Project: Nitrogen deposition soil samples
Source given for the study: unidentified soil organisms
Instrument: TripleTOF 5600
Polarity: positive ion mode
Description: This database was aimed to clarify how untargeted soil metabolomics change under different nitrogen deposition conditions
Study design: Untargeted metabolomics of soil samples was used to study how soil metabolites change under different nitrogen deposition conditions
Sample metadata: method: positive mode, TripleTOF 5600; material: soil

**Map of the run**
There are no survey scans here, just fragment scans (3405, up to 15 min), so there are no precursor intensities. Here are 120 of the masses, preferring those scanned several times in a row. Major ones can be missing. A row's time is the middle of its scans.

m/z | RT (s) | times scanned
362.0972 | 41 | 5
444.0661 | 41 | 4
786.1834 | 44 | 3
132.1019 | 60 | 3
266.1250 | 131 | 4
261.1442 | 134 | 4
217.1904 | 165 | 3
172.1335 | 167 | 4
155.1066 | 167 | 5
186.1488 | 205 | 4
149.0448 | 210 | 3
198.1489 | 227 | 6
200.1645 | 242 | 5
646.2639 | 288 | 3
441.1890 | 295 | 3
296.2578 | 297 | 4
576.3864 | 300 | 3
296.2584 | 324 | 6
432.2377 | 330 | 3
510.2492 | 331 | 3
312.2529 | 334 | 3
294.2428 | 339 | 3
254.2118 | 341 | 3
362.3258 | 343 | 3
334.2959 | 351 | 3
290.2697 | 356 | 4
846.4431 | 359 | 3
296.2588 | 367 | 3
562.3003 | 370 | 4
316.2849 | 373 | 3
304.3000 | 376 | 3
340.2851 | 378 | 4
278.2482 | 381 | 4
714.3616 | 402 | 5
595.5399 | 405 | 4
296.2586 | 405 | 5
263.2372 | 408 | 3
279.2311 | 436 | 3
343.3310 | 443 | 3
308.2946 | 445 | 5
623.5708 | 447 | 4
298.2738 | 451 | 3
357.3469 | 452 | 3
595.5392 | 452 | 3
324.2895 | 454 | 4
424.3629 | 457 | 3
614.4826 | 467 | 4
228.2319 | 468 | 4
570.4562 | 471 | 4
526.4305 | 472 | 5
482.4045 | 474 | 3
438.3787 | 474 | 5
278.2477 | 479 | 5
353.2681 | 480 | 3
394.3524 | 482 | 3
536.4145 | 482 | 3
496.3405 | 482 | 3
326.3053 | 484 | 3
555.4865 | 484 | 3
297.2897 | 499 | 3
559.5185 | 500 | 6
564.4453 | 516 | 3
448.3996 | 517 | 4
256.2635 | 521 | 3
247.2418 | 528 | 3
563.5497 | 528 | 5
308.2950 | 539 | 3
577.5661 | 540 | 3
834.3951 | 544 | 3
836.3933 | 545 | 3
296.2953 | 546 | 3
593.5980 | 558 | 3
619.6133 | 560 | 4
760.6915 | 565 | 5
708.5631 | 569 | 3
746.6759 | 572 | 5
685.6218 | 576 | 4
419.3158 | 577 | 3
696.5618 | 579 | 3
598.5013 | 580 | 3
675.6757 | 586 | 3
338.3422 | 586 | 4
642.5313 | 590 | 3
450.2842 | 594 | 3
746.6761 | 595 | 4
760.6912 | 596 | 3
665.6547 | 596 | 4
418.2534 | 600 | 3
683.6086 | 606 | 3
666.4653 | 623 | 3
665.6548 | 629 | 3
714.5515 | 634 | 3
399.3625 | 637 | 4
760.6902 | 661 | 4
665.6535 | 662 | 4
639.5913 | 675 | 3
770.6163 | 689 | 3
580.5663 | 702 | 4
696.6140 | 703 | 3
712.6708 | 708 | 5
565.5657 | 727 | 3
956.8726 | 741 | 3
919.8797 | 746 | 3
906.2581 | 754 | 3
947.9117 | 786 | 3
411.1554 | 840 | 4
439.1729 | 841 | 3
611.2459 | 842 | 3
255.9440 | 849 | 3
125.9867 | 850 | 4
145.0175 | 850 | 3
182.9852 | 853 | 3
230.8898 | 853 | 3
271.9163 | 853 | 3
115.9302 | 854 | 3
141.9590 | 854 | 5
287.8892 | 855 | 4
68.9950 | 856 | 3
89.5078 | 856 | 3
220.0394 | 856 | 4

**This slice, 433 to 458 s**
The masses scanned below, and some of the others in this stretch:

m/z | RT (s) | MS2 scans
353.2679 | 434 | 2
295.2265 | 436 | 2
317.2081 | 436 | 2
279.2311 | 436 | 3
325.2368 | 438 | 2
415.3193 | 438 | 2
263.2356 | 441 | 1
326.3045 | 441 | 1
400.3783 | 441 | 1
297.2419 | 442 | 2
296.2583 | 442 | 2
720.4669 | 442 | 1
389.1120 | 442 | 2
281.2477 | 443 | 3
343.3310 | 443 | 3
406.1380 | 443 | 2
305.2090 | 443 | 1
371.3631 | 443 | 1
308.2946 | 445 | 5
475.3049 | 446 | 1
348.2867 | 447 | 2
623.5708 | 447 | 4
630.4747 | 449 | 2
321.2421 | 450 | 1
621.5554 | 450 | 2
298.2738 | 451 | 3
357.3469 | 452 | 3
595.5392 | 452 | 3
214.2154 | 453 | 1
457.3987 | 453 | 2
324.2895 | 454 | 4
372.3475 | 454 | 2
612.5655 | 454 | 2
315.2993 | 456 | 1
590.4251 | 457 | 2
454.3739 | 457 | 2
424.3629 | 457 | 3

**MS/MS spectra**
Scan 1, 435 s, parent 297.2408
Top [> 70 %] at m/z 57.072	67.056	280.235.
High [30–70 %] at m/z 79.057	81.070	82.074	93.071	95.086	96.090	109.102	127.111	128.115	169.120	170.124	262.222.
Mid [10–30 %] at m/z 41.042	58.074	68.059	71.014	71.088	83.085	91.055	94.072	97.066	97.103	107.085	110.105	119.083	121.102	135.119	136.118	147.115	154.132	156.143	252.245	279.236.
Tentative composition C18H33O3+. Some main peaks are unassigned, so the spectrum may be mixed.

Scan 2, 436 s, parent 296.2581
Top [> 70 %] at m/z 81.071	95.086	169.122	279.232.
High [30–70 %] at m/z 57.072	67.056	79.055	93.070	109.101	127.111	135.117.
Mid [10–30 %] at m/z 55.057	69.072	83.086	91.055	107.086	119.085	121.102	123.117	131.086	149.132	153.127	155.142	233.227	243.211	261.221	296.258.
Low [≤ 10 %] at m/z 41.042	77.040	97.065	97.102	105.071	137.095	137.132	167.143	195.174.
Composition C18H34NO2+; not identified further.
Fragment ions: 67.056: C5H7+; 77.040: C6H5+; 79.055: C6H7+; 81.071: C6H9+; 83.086: C6H11+; 91.055: C7H7+; 93.070: C7H9+; 95.086: C7H11+; 97.065: C6H9O+; 97.102: C7H13+; 105.071: C8H9+; 107.086: C8H11+; 109.101: C8H13+; 119.085: C9H11+; 121.102: C9H13+; 123.117: C9H15+; 127.111: C8H15O+; 131.086: C10H11+; 135.117: C10H15+; 137.095: C9H13O+; 137.132: C10H17+; 149.132: C11H17+; 153.127: C10H17O+; 155.142: C10H19O+; 167.143: C11H19O+; 169.122: C10H17O2+; 195.174: C13H23O+; 233.227: C17H29+; 243.211: C18H27+; 261.221: C18H29O+; 279.232: C18H31O2+; 296.258: C18H34NO2+ (precursor)

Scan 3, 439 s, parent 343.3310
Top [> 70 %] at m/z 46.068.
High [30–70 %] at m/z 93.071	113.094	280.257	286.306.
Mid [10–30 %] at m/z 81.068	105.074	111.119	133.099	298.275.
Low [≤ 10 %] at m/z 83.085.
Neutral losses: C2H7N to 298.275. Small ions: 93.071 C7H9+, 83.085 C6H11+.

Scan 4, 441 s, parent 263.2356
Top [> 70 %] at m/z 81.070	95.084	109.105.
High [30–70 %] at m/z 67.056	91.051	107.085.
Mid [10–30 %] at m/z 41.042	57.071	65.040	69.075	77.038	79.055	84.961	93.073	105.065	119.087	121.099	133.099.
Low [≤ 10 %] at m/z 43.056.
Composition C18H31O+; not identified further. Some main peaks are unassigned, so the spectrum may be mixed.

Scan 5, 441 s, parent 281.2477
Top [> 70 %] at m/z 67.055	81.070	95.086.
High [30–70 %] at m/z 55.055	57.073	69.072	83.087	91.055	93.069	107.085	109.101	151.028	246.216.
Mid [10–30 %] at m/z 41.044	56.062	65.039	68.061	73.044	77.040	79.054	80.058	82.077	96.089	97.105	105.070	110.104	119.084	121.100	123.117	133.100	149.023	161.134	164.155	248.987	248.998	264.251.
Composition C18H33O2+; not identified further. Class: Fatty Acyls.
Fragment ions: 55.055: C4H7+; 65.039: C5H5+; 67.055: C5H7+; 77.040: C6H5+; 79.054: C6H7+; 81.070: C6H9+; 83.087: C6H11+; 91.055: C7H7+; 93.069: C7H9+; 95.086: C7H11+; 105.070: C8H9+; 107.085: C8H11+; 109.101: C8H13+; 121.100: C9H13+; 123.117: C9H15+; 133.100: C10H13+

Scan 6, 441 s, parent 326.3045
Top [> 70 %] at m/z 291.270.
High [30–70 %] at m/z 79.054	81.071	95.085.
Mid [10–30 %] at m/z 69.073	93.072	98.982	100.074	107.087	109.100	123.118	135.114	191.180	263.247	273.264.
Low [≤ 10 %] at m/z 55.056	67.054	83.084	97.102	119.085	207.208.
Composition C20H40NO2+; not identified further. A better scan would help confirm this.
Fragment ions: 67.054: C5H7+; 79.054: C6H7+; 81.071: C6H9+; 95.085: C7H11+; 97.102: C7H13+; 107.087: C8H11+; 109.100: C8H13+; 119.085: C9H11+; 123.118: C9H15+; 291.270: C20H35O+

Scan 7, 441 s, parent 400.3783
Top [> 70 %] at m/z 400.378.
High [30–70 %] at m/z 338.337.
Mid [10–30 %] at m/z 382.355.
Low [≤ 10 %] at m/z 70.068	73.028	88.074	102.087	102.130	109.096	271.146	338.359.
Tentative composition C24H50NO3+. A better scan would help confirm this.

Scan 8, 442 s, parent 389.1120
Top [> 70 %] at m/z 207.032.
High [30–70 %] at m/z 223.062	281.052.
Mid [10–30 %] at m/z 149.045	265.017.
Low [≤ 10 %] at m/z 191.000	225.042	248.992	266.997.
Reads as siloxane background ion.

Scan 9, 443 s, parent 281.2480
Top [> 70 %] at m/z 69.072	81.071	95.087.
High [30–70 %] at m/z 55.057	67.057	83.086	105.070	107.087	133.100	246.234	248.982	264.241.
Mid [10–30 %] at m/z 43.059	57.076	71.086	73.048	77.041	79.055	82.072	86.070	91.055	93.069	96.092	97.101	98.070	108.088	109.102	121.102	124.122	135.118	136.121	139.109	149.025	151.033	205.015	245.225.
Composition C18H33O2+; not identified further.

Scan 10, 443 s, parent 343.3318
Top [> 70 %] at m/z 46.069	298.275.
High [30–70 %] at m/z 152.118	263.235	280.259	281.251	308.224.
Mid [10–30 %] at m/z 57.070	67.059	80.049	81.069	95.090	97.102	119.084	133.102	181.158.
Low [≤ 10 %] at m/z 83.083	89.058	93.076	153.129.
Neutral losses: C2H7N to 298.275. Small ions: 133.102 C10H13+, 97.102 C7H13+, 57.070 C4H9+.

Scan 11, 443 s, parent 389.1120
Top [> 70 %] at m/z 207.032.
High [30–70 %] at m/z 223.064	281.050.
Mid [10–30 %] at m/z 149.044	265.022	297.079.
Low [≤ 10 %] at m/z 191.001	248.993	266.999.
Reads as siloxane background ion.

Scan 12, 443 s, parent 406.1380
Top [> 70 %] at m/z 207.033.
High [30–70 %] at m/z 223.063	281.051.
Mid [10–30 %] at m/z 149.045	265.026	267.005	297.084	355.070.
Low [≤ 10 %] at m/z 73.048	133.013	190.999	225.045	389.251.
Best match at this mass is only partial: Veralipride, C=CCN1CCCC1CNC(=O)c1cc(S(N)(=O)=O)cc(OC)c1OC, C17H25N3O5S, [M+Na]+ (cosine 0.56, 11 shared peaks).

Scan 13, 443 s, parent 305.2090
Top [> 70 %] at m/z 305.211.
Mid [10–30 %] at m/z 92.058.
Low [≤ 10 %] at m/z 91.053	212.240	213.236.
Composition C17H30NaO3+; not identified further. Another ion of the same compound would help confirm this.

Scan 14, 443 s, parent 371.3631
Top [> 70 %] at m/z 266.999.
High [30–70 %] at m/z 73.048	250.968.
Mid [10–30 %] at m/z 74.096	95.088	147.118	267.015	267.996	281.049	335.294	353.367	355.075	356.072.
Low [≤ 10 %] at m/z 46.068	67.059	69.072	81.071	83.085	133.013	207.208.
Reads as siloxane background ion. A better scan would help confirm this.

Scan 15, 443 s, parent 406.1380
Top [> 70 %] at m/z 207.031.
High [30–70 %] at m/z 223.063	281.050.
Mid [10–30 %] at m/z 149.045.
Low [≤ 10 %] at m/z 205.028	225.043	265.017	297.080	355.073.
Reads as siloxane background ion.

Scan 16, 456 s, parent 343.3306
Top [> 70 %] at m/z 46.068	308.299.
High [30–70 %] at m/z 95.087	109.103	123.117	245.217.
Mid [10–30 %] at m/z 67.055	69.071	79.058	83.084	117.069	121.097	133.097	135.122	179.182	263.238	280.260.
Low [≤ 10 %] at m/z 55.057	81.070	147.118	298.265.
Small ions: 123.117 C9H15+, 95.087 C7H11+, 69.071 C5H9+, 67.055 C5H7+.

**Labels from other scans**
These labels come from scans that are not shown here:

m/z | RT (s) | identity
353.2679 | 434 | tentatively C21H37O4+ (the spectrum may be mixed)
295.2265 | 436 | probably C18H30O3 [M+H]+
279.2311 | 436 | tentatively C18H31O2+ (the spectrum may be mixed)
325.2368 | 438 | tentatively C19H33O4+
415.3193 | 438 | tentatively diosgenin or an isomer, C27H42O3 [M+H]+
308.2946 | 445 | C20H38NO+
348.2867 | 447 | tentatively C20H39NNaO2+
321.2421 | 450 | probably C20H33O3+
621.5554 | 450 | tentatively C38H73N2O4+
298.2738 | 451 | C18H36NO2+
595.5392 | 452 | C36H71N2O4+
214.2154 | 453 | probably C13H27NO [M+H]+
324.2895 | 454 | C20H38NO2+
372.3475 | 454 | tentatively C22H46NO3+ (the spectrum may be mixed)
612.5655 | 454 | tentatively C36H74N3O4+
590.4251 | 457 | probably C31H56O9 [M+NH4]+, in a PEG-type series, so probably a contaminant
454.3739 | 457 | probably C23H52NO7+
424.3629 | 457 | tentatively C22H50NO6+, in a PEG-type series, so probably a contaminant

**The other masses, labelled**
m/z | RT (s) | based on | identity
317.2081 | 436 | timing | probably [M+Na]+ of the molecule that gives 295.2265 (C18H30O3)
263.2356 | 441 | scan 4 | probably C18H31O+ (the spectrum may be mixed)
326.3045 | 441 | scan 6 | probably C20H40NO2+
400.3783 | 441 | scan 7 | tentatively C24H50NO3+
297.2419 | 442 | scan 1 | tentatively C18H33O3+ (the spectrum may be mixed)
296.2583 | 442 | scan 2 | C18H34NO2+
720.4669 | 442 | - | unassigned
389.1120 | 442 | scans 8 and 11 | probably a siloxane background ion
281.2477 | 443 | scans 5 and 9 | C18H33O2+
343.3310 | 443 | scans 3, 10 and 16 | unassigned
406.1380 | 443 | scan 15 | probably a siloxane background ion
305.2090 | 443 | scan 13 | probably C17H30NaO3+
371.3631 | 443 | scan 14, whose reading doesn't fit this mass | unassigned
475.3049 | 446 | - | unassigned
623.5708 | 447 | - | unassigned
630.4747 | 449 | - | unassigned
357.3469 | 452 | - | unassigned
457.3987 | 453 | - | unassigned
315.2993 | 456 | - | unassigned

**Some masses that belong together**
- At 436 s, 2 masses probably come from one molecule, C18H30O3: 295.2265 [M+H]+ and 317.2081 [M+Na]+.